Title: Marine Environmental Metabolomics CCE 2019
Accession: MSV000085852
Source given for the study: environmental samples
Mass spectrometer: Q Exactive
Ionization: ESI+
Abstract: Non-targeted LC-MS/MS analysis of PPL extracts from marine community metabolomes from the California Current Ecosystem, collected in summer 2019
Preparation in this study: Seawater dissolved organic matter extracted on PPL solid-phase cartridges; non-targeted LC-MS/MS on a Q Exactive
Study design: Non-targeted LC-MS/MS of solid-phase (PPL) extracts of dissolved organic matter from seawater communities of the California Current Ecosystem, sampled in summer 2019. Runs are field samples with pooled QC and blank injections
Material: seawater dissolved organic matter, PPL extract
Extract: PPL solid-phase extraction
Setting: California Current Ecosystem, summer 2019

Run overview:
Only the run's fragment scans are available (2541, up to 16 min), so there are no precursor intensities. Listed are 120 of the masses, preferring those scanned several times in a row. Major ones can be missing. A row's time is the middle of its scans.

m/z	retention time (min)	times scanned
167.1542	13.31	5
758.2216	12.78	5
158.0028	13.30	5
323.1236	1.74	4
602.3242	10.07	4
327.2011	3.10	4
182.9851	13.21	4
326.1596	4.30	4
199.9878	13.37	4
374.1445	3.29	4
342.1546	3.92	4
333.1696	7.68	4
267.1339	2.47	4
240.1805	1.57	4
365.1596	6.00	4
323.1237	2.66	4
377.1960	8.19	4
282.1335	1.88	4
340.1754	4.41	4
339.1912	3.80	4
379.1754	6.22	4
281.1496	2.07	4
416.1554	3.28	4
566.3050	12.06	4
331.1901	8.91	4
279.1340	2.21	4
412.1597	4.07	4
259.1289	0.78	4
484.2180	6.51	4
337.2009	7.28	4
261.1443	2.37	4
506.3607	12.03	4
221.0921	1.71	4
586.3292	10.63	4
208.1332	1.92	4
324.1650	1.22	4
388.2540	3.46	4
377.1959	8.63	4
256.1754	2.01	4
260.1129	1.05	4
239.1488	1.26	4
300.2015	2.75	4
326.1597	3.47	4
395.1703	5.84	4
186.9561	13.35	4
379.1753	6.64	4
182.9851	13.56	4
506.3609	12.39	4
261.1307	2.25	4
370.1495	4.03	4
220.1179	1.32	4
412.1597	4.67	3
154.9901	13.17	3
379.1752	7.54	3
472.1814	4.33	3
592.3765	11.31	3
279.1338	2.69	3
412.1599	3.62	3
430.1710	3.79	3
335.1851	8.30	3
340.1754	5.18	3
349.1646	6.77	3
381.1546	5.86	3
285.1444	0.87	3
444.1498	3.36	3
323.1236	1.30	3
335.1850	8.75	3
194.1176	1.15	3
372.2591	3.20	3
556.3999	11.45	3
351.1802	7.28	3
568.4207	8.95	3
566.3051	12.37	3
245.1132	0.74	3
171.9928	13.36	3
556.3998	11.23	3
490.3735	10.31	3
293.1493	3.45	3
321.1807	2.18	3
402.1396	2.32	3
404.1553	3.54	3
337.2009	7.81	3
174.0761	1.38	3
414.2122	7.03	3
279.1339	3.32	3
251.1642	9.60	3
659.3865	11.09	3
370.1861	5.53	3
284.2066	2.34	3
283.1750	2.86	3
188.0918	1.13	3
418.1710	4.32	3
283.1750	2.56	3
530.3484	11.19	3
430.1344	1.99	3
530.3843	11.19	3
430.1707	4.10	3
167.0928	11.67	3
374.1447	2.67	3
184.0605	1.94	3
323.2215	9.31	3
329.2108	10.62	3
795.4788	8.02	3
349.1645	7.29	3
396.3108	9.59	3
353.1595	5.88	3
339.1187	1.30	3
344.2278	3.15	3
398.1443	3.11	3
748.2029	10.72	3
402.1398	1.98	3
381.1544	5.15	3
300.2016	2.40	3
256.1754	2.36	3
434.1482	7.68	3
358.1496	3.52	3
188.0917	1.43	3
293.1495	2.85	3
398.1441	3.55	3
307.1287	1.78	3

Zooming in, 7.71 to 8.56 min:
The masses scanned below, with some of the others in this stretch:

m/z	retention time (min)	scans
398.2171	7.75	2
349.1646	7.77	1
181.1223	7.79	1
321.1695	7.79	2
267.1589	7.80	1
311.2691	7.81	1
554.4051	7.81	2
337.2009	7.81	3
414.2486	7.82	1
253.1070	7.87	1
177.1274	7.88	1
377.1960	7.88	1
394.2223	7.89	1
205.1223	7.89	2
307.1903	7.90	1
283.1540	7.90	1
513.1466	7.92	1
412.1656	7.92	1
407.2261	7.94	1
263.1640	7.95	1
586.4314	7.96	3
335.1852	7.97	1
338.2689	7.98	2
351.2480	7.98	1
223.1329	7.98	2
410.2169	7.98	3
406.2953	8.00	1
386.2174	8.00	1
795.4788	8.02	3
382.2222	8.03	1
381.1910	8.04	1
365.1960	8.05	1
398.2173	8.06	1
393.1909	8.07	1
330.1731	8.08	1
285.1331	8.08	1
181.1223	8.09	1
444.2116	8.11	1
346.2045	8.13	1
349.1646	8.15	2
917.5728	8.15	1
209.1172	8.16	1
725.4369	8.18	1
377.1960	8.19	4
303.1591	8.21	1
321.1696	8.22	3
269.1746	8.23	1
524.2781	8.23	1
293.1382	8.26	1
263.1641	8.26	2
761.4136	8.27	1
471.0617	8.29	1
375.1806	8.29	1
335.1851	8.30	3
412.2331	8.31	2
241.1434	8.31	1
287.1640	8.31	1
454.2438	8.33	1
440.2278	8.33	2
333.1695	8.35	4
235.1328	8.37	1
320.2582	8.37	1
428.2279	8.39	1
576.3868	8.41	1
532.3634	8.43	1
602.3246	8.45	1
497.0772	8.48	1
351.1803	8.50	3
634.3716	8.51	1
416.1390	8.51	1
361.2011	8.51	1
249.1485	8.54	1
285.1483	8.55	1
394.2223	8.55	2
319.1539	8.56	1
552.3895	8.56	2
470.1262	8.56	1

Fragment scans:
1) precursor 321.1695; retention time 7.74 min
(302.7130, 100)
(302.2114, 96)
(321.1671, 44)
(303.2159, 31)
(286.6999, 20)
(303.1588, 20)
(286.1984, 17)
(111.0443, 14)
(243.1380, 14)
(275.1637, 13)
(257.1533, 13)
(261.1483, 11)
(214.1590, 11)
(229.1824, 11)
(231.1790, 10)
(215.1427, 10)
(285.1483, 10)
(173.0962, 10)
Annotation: The ion is C18H25O5+. A better scan would help confirm this. Much of the strong signal is not assigned to this ion.

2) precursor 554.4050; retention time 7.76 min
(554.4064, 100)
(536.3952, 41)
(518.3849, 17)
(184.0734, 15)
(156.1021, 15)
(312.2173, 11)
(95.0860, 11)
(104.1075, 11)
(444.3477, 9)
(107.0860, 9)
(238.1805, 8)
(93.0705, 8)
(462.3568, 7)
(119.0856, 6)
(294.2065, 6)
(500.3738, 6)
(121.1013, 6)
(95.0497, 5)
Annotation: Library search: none. Formula: undetermined. Losses from the precursor: H2O to 536.3952, 2 H2O to 518.3849, 3 H2O to 500.3738. By mass alone: 156.1021 C8H14NO2+, 121.1013 C9H13+, 119.0856 C9H11+, 107.0860 C8H11+, 104.1075 C5H14NO+, 95.0860 C7H11+, 95.0497 C6H7O+, 93.0705 C7H9+.

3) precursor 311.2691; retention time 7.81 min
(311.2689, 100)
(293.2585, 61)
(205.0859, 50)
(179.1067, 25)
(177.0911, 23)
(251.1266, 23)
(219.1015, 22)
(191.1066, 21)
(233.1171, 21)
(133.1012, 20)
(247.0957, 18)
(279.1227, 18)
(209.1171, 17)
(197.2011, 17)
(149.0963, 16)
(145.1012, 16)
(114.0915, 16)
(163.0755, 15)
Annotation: The ion is C18H35N2O2+. A better scan would help confirm this.

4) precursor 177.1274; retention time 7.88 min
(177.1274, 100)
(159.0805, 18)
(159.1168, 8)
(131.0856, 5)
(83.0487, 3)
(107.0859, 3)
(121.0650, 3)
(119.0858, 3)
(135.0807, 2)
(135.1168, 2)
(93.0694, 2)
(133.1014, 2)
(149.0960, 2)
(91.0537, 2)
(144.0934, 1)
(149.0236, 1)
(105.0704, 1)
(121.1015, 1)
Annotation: The ion is C12H17O+.
Peak formulas, by exact mass: m/z 83.0487 C5H7O+ (loss of C7H10) | m/z 91.0537 C7H7+ (loss of C5H10O) | m/z 93.0694 C7H9+ (loss of C5H8O) | m/z 105.0704 C8H9+ (loss of C4H8O) | m/z 107.0859 C8H11+ (loss of C4H6O) | m/z 119.0858 C9H11+ (loss of C3H6O) | m/z 121.0650 C8H9O+ (loss of C4H8) | m/z 121.1015 C9H13+ (loss of C3H4O) | m/z 131.0856 C10H11+ (loss of C2H6O) | m/z 133.1014 C10H13+ (loss of C2H4O) | m/z 135.0807 C9H11O+ (loss of C3H6) | m/z 135.1168 C10H15+ (loss of C2H2O) | m/z 149.0960 C10H13O+ (loss of C2H4) | m/z 159.1168 C12H15+ (loss of H2O) | m/z 177.1274 C12H17O+ precursor

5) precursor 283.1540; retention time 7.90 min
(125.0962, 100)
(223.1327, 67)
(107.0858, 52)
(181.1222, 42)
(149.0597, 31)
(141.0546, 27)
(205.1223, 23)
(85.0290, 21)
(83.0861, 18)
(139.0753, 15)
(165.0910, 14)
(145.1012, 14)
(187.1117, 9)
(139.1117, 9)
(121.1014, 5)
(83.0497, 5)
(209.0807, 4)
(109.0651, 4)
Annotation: Ion C15H23O5+, likely [M+H]+ of C15H22O5; structure open.
Peak formulas, by exact mass: m/z 83.0497 C5H7O+ | m/z 83.0861 C6H11+ | m/z 85.0290 C4H5O2+ | m/z 107.0858 C8H11+ | m/z 121.1014 C9H13+ | m/z 125.0962 C8H13O+ | m/z 139.0753 C8H11O2+ | m/z 139.1117 C9H15O+ | m/z 141.0546 C7H9O3+ | m/z 149.0597 C9H9O2+ | m/z 165.0910 C10H13O2+ | m/z 181.1222 C11H17O2+ | m/z 187.1117 C13H15O+ | m/z 205.1223 C13H17O2+ (loss of C2H6O3) | m/z 223.1327 C13H19O3+ (loss of C2H4O2)

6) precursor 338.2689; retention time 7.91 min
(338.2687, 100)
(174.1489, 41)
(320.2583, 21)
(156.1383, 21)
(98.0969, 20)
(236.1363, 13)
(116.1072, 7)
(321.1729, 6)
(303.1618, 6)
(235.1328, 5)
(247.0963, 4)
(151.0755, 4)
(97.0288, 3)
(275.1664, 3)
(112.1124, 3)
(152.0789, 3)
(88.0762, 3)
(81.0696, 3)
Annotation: Ion C20H36NO3+, likely [M+H]+ of C20H35NO3; structure open.
Peak formulas, by exact mass: m/z 81.0696 C6H9+ | m/z 88.0762 C4H10NO+ | m/z 97.0288 C5H5O2+ | m/z 98.0969 C6H12N+ | m/z 112.1124 C7H14N+ | m/z 116.1072 C6H14NO+ | m/z 151.0755 C9H11O2+ | m/z 156.1383 C9H18NO+ | m/z 174.1489 C9H20NO2+ | m/z 320.2583 C20H34NO2+ (loss of H2O) | m/z 338.2687 C20H36NO3+ precursor

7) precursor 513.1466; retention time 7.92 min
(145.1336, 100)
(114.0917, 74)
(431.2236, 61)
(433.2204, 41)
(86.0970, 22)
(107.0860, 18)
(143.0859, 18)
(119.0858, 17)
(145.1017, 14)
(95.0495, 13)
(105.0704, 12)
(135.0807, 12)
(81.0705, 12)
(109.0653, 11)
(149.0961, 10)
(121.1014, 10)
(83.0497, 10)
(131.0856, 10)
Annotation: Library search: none. Formula: undetermined. By mass alone: 149.0961 C10H13O+, 145.1336 C7H17N2O+, 143.0859 C11H11+, 135.0807 C9H11O+, 131.0856 C10H11+, 121.1014 C9H13+, 119.0858 C9H11+, 114.0917 C6H12NO+, 109.0653 C7H9O+, 107.0860 C8H11+, 105.0704 C8H9+, 95.0495 C6H7O+, 86.0970 C5H12N+, 83.0497 C5H7O+, 81.0705 C6H9+.

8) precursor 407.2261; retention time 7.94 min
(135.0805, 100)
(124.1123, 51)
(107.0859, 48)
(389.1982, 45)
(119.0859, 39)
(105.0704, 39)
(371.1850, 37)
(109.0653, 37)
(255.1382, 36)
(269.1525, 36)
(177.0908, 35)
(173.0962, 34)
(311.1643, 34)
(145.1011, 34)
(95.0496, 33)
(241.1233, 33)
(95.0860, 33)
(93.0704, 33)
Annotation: Ion formula probably C22H32NO6+. What was isolated is the M+1 isotope of that ion.

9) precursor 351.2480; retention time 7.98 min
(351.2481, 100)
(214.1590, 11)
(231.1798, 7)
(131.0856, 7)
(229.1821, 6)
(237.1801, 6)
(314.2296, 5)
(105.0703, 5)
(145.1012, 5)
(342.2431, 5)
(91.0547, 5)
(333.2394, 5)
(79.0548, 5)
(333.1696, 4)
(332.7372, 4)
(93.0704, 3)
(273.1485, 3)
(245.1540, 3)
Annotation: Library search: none. Formula: undetermined. Losses from the precursor: H2O to 333.2394. By mass alone: 131.0856 C10H11+, 105.0703 C8H9+, 93.0704 C7H9+, 91.0547 C7H7+, 79.0548 C6H7+.

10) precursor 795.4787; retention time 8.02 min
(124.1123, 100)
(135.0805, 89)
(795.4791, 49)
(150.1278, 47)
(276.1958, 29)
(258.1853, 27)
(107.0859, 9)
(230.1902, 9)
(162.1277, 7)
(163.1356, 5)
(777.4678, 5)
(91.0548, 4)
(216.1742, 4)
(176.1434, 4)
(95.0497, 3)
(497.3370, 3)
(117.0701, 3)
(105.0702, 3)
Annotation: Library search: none. Formula: undetermined. By mass alone: 162.1277 C11H16N+, 150.1278 C10H16N+, 135.0805 C9H11O+, 124.1123 C8H14N+, 107.0859 C8H11+.

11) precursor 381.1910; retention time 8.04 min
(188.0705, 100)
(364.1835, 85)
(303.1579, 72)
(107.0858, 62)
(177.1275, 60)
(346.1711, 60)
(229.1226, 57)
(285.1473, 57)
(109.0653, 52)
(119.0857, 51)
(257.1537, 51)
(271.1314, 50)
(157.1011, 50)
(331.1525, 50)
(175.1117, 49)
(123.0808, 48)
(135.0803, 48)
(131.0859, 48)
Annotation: Ion formula probably C20H29O7+.
Peak formulas, by exact mass: m/z 107.0858 C8H11+ | m/z 109.0653 C7H9O+ | m/z 119.0857 C9H11+ | m/z 123.0808 C8H11O+ | m/z 131.0859 C10H11+ | m/z 135.0803 C9H11O+ | m/z 157.1011 C12H13+ | m/z 175.1117 C12H15O+ | m/z 177.1275 C12H17O+ | m/z 229.1226 C15H17O2+ | m/z 257.1537 C17H21O2+

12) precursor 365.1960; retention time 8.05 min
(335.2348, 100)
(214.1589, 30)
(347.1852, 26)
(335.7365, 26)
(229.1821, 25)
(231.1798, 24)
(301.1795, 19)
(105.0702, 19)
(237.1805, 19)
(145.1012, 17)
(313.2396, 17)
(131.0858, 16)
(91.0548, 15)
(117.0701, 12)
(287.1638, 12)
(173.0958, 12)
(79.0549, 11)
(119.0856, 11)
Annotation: Ion C20H29O6+, likely [M+H]+ of C20H28O6; structure open.

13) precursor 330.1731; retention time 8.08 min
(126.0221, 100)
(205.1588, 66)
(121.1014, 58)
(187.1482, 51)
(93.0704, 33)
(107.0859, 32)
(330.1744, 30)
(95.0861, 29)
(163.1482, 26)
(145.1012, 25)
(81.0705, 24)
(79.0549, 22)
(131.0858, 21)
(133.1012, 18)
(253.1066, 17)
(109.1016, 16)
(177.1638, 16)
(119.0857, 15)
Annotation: A weak lead: FA 14:3 amide of taurine, C16H27NO4S, [M+H]+.
Peak formulas, by exact mass: m/z 79.0549 C6H7+ | m/z 81.0705 C6H9+ | m/z 93.0704 C7H9+ | m/z 95.0861 C7H11+ | m/z 107.0859 C8H11+ | m/z 109.1016 C8H13+ | m/z 119.0857 C9H11+ | m/z 121.1014 C9H13+ | m/z 126.0221 C2H8NO3S+ | m/z 131.0858 C10H11+ | m/z 133.1012 C10H13+ | m/z 163.1482 C12H19+ | m/z 177.1638 C13H21+ | m/z 187.1482 C14H19+ | m/z 205.1588 C14H21O+ | m/z 330.1744 C16H28NO4S+ precursor

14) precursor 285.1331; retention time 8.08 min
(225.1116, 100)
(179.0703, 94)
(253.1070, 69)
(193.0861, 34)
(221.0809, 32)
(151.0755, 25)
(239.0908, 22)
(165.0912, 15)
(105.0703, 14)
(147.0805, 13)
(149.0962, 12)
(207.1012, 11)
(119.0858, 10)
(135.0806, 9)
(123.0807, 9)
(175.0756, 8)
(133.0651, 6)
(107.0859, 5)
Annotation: Ion C14H21O6+, likely [M+H]+ of C14H20O6; structure open.
Peak formulas, by exact mass: m/z 105.0703 C8H9+ | m/z 107.0859 C8H11+ | m/z 119.0858 C9H11+ | m/z 123.0807 C8H11O+ | m/z 133.0651 C9H9O+ | m/z 135.0806 C9H11O+ | m/z 147.0805 C10H11O+ | m/z 149.0962 C10H13O+ | m/z 151.0755 C9H11O2+ | m/z 165.0912 C10H13O2+ | m/z 175.0756 C11H11O2+ | m/z 179.0703 C10H11O3+ | m/z 193.0861 C11H13O3+ (loss of C3H8O3) | m/z 207.1012 C12H15O3+ (loss of C2H6O3) | m/z 221.0809 C12H13O4+ | m/z 253.1070 C13H17O5+ (loss of CH4O)

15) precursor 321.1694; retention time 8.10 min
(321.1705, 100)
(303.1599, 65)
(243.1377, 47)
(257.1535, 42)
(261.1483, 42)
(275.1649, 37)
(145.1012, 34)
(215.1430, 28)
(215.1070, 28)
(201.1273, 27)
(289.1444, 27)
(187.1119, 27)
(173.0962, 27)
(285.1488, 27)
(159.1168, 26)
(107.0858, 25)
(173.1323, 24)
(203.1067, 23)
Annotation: Ion C18H25O5+, likely [M+H]+ of C18H24O5; structure open.
Peak formulas, by exact mass: m/z 107.0858 C8H11+ | m/z 159.1168 C12H15+ | m/z 173.0962 C12H13O+ | m/z 173.1323 C13H17+ | m/z 187.1119 C13H15O+ | m/z 201.1273 C14H17O+ | m/z 203.1067 C13H15O2+ | m/z 215.1070 C14H15O2+ | m/z 215.1430 C15H19O+ | m/z 243.1377 C16H19O2+ (loss of C2H6O3) | m/z 257.1535 C17H21O2+ (loss of CH2O2 + H2O) | m/z 261.1483 C16H21O3+ (loss of C2H4O2) | m/z 275.1649 C17H23O3+ (loss of CH2O2) | m/z 285.1488 C18H21O3+ (loss of 2 H2O) | m/z 289.1444 C17H21O4+ (loss of CH4O) | m/z 303.1599 C18H23O4+ (loss of H2O) | m/z 321.1705 C18H25O5+ precursor

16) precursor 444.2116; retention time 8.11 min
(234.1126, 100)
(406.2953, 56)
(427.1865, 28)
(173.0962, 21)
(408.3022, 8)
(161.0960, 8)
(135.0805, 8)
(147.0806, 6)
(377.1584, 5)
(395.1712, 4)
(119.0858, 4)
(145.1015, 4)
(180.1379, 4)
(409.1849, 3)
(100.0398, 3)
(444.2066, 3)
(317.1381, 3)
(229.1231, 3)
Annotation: Ion C23H30N3O6+, likely [M+NH4]+ of C23H26N2O6; structure open.
Peak formulas, by exact mass: m/z 135.0805 C9H11O+ | m/z 147.0806 C10H11O+ | m/z 161.0960 C11H13O+ | m/z 173.0962 C12H13O+ | m/z 234.1126 C13H16NO3+ | m/z 427.1865 C23H27N2O6+ (loss of NH3)
Possible structures for C23H26N2O6 [M+NH4]+ (probability): CC(C)(c1ccc(OCC2CNC(=O)O2)cc1)c1ccc(OCC2CNC(=O)O2)cc1 (43%) | none of these (57%)

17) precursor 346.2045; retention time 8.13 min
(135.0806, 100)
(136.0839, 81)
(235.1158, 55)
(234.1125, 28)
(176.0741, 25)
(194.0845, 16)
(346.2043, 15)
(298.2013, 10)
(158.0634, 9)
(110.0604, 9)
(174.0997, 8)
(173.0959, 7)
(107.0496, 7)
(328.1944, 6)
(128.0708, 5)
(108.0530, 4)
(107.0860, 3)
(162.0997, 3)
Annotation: Ion formula probably C17H32NO4S+. A better scan would help confirm this.
Peak formulas, by exact mass: m/z 107.0496 C7H7O+ | m/z 110.0604 C6H8NO+ | m/z 128.0708 C6H10NO2+ | m/z 135.0806 C9H11O+ | m/z 158.0634 C7H12NOS+ | m/z 173.0959 C12H13O+ | m/z 176.0741 C7H14NO2S+ | m/z 194.0845 C7H16NO3S+ | m/z 235.1158 C14H19OS+ | m/z 298.2013 C16H28NO4+ (loss of CH4S) | m/z 328.1944 C17H30NO3S+ (loss of H2O) | m/z 346.2043 C17H32NO4S+ precursor

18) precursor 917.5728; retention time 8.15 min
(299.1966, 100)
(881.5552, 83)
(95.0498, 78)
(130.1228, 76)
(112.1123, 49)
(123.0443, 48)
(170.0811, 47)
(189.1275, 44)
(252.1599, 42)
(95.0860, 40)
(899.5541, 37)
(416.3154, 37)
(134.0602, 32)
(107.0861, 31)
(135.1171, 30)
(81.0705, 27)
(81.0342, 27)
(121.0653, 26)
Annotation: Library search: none. Formula: undetermined. Losses from the precursor: 2 H2O to 881.5552. By mass alone: 135.1171 C10H15+, 134.0602 C8H8NO+, 130.1228 C7H16NO+, 123.0443 C7H7O2+, 121.0653 C8H9O+, 112.1123 C7H14N+, 107.0861 C8H11+, 95.0860 C7H11+, 95.0498 C6H7O+, 81.0705 C6H9+.

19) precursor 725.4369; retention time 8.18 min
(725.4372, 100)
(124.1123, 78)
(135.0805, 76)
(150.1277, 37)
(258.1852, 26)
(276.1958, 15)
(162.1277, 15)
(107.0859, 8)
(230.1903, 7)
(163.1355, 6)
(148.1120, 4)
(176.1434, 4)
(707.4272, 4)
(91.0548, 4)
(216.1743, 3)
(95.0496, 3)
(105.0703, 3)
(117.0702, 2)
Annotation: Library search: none. Candidate ion formulas, none certain: C41H61N2O9+ 0.60. If right, neutral C41H60N2O9, [M+H]+. Assuming C41H61N2O9+: assigned product ions: 707.4272 C41H59N2O8+, 276.1958 C17H26NO2+, 258.1852 C17H24NO+, 230.1903 C16H24N+, 216.1743 C15H22N+, 176.1434 C12H18N+, 162.1277 C11H16N+, 150.1277 C10H16N+, 148.1120 C10H14N+, 135.0805 C9H11O+, 124.1123 C8H14N+, 107.0859 C8H11+, 91.0548 C7H7+.

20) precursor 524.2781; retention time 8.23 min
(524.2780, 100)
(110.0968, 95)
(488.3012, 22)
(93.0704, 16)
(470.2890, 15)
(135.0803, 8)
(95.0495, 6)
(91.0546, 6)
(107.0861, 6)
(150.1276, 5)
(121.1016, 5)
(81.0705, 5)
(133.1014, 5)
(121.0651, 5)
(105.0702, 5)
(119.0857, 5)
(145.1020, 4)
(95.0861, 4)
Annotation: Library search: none. Formula: undetermined. By mass alone: 133.1014 C10H13+, 121.1016 C9H13+, 121.0651 C8H9O+, 110.0968 C7H12N+, 107.0861 C8H11+, 95.0495 C6H7O+, 93.0704 C7H9+, 91.0546 C7H7+, 81.0705 C6H9+.

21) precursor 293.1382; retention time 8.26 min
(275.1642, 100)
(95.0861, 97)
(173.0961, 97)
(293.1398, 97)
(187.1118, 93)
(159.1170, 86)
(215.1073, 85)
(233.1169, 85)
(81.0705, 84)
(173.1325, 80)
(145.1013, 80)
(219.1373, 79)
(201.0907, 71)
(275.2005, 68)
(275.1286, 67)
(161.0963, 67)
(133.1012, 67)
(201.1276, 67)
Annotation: The ion is C16H21O5+.
Peak formulas, by exact mass: m/z 81.0705 C6H9+ | m/z 95.0861 C7H11+ | m/z 133.1012 C10H13+ | m/z 159.1170 C12H15+ | m/z 161.0963 C11H13O+ | m/z 173.0961 C12H13O+ | m/z 173.1325 C13H17+ | m/z 187.1118 C13H15O+ | m/z 201.0907 C13H13O2+ (loss of C3H8O3) | m/z 201.1276 C14H17O+ (loss of C2H4O4) | m/z 215.1073 C14H15O2+ (loss of C2H6O3) | m/z 233.1169 C14H17O3+ (loss of C2H4O2) | m/z 275.1286 C16H19O4+ (loss of H2O) | m/z 293.1398 C16H21O5+ precursor

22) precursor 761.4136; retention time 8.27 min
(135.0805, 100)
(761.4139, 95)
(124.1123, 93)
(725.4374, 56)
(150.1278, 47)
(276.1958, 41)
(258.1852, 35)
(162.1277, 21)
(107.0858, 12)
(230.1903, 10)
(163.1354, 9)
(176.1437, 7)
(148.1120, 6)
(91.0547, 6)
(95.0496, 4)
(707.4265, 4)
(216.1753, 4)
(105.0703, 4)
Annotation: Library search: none. Formula: undetermined. By mass alone: 162.1277 C11H16N+, 150.1278 C10H16N+, 135.0805 C9H11O+, 124.1123 C8H14N+, 107.0858 C8H11+, 91.0547 C7H7+.

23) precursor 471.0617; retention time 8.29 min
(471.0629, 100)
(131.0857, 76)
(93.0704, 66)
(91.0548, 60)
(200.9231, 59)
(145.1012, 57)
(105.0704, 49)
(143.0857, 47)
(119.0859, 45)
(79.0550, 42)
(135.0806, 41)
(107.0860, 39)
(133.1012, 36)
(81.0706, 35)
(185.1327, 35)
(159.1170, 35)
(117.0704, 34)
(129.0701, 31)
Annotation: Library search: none. Candidate ion formulas, none certain: C15H19O17+ 0.88. Assuming C15H19O17+: fragments: 135.0806 C9H11O+, 131.0857 C10H11+, 129.0701 C10H9+, 119.0859 C9H11+, 117.0704 C9H9+, 107.0860 C8H11+, 105.0704 C8H9+, 93.0704 C7H9+, 91.0548 C7H7+, 81.0706 C6H9+, 79.0550 C6H7+.

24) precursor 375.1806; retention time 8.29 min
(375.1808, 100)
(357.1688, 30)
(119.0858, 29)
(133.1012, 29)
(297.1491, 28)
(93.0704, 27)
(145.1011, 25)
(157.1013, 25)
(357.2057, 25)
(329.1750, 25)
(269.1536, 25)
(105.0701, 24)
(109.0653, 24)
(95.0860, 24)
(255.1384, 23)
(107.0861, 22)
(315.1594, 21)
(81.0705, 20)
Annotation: The ion is C21H27O6+.
Peak formulas, by exact mass: m/z 81.0705 C6H9+ | m/z 93.0704 C7H9+ | m/z 95.0860 C7H11+ | m/z 105.0701 C8H9+ | m/z 107.0861 C8H11+ | m/z 109.0653 C7H9O+ | m/z 119.0858 C9H11+ | m/z 133.1012 C10H13+ | m/z 157.1013 C12H13+ | m/z 255.1384 C17H19O2+ | m/z 269.1536 C18H21O2+ | m/z 297.1491 C19H21O3+ (loss of C2H6O3) | m/z 315.1594 C19H23O4+ (loss of C2H4O2) | m/z 329.1750 C20H25O4+ (loss of CH2O2) | m/z 375.1808 C21H27O6+ precursor

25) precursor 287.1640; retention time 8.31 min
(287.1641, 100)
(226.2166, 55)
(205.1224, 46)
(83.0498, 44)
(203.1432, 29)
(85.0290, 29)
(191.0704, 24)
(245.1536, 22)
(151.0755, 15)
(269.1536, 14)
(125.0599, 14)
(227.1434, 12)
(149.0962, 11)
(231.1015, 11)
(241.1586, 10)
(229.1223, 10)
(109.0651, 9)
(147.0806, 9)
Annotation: The ion is C18H23O3+.
Peak formulas, by exact mass: m/z 83.0498 C5H7O+ | m/z 85.0290 C4H5O2+ | m/z 109.0651 C7H9O+ | m/z 125.0599 C7H9O2+ | m/z 147.0806 C10H11O+ | m/z 149.0962 C10H13O+ | m/z 151.0755 C9H11O2+ | m/z 191.0704 C11H11O3+ (loss of C7H12) | m/z 203.1432 C14H19O+ (loss of C4H4O2) | m/z 205.1224 C13H17O2+ (loss of C5H6O) | m/z 227.1434 C16H19O+ (loss of C2H4O2) | m/z 229.1223 C15H17O2+ (loss of C3H6O) | m/z 231.1015 C14H15O3+ (loss of C4H8) | m/z 241.1586 C17H21O+ (loss of CH2O2) | m/z 245.1536 C16H21O2+ (loss of C2H2O) | m/z 269.1536 C18H21O2+ (loss of H2O) | m/z 287.1641 C18H23O3+ precursor

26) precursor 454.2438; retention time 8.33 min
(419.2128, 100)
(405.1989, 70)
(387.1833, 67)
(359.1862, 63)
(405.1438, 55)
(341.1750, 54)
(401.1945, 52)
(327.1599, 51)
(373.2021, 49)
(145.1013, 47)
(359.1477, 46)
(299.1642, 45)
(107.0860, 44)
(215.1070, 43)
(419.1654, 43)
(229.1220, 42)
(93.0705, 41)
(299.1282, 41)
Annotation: Ion C23H36NO8+, likely [M+NH4]+ of C23H32O8; structure open. Likely class: Prenol lipids.
Peak formulas, by exact mass: m/z 93.0705 C7H9+ | m/z 107.0860 C8H11+ | m/z 215.1070 C14H15O2+ | m/z 229.1220 C15H17O2+ | m/z 327.1599 C20H23O4+ | m/z 341.1750 C21H25O4+ | m/z 359.1862 C21H27O5+ | m/z 373.2021 C22H29O5+

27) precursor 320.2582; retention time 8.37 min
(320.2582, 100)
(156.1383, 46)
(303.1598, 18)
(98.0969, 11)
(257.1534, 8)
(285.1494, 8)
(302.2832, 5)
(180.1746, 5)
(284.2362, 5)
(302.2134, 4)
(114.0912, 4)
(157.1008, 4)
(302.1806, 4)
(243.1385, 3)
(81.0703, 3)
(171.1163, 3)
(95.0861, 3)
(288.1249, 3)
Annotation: Ion C20H34NO2+, likely [M+H]+ of C20H33NO2; structure open.
Peak formulas, by exact mass: m/z 81.0703 C6H9+ | m/z 95.0861 C7H11+ | m/z 98.0969 C6H12N+ | m/z 114.0912 C6H12NO+ | m/z 156.1383 C9H18NO+ | m/z 157.1008 C12H13+ | m/z 171.1163 C13H15+ | m/z 180.1746 C12H22N+ | m/z 320.2582 C20H34NO2+ precursor

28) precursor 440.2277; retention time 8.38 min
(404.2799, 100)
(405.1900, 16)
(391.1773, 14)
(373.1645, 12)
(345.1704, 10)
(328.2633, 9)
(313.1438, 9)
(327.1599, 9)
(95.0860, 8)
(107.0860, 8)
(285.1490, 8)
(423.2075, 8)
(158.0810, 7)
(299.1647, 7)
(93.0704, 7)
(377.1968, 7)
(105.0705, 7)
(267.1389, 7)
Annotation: Ion C22H34NO8+, likely [M+NH4]+ of C22H30O8; structure open. Much of the strong signal is not assigned to this ion.

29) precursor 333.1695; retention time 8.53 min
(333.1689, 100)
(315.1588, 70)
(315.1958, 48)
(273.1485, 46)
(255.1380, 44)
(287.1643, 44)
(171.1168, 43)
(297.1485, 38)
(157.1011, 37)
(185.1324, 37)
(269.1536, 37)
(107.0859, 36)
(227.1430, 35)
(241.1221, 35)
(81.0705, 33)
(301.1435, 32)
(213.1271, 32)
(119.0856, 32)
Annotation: The ion is C19H25O5+.
Peak formulas, by exact mass: m/z 81.0705 C6H9+ | m/z 107.0859 C8H11+ | m/z 119.0856 C9H11+ | m/z 157.1011 C12H13+ | m/z 171.1168 C13H15+ | m/z 185.1324 C14H17+ | m/z 213.1271 C15H17O+ | m/z 227.1430 C16H19O+ | m/z 241.1221 C16H17O2+ (loss of C3H8O3) | m/z 255.1380 C17H19O2+ (loss of C2H6O3) | m/z 269.1536 C18H21O2+ (loss of CH2O2 + H2O) | m/z 273.1485 C17H21O3+ (loss of C2H4O2) | m/z 287.1643 C18H23O3+ (loss of CH2O2) | m/z 297.1485 C19H21O3+ (loss of 2 H2O) | m/z 301.1435 C18H21O4+ (loss of CH4O) | m/z 333.1689 C19H25O5+ precursor

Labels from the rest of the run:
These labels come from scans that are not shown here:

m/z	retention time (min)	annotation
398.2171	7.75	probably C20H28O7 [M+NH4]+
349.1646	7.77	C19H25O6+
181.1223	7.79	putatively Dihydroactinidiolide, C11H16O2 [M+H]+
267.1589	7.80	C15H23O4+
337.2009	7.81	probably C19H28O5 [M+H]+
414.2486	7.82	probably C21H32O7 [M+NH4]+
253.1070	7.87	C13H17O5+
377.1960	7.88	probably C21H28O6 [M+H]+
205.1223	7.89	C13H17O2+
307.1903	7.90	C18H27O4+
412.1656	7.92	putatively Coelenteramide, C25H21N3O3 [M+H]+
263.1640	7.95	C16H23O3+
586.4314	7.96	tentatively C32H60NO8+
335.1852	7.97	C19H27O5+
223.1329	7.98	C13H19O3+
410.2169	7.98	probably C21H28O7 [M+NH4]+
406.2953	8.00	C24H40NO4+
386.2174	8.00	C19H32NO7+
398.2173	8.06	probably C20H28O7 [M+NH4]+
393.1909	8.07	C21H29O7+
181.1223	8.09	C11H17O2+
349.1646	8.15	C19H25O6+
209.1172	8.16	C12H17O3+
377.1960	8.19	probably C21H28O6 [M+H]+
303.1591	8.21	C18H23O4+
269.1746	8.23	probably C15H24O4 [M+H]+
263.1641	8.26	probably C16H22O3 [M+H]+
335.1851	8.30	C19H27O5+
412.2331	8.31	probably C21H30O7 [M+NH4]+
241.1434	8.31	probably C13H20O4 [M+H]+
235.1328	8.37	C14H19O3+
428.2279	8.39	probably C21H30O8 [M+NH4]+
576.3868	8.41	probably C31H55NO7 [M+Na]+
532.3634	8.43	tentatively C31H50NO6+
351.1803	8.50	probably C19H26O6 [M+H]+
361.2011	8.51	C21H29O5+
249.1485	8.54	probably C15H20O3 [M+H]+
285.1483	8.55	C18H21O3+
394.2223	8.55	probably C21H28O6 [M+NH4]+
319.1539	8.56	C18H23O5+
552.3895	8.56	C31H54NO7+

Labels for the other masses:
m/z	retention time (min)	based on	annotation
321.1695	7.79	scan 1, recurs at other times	probably C18H25O5+ (the spectrum may be mixed) (perhaps background, or a peak's tail)
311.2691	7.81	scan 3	probably C18H35N2O2+
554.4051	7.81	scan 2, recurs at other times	unassigned (perhaps background, or a peak's tail)
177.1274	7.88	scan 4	C12H17O+
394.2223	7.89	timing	probably [M+NH4]+ of the molecule that gives 377.1960 (C21H28O6)
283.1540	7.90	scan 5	probably C15H22O5 [M+H]+
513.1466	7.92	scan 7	unassigned
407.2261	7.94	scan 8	perhaps an isotope peak of C22H32NO6+
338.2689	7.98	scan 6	probably C20H35NO3 [M+H]+
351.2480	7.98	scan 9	unassigned
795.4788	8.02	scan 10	unassigned
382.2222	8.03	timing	probably [M+NH4]+ of the molecule that gives 365.1960 (C20H28O6)
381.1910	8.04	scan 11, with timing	probably [M+H]+ of the molecule that gives 398.2173 (C20H28O7)
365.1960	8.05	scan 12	probably C20H28O6 [M+H]+
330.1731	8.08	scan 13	tentatively FA 14:3 amide of taurine, C16H27NO4S [M+H]+
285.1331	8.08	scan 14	probably C14H20O6 [M+H]+
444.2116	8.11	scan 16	probably C23H26N2O6 [M+NH4]+
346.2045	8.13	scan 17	tentatively C17H32NO4S+
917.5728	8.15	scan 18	unassigned
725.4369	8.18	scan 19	unassigned
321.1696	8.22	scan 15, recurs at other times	probably C18H24O5 [M+H]+ (perhaps background, or a peak's tail)
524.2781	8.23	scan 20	unassigned
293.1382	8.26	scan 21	C16H21O5+
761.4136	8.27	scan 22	unassigned
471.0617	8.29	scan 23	unassigned
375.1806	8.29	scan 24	C21H27O6+
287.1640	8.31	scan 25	C18H23O3+
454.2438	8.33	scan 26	probably C23H32O8 [M+NH4]+
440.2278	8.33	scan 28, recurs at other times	probably C22H30O8 [M+NH4]+ (the spectrum may be mixed) (perhaps background, or a peak's tail)
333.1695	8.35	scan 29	C19H25O5+
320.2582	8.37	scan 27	probably C20H33NO2 [M+H]+
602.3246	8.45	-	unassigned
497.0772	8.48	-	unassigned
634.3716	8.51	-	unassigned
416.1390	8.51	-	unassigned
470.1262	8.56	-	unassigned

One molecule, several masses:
- At 7.88 min, 2 masses probably come from one molecule, C21H28O6: 377.1960 [M+H]+ and 394.2223 [M+NH4]+.
- At 8.05 min, 2 masses probably come from one molecule, C20H28O6: 365.1960 [M+H]+ and 382.2222 [M+NH4]+.
- At 8.06 min, 2 masses probably come from one molecule, C20H28O7: 398.2173 [M+NH4]+ and 381.1910 [M+H]+.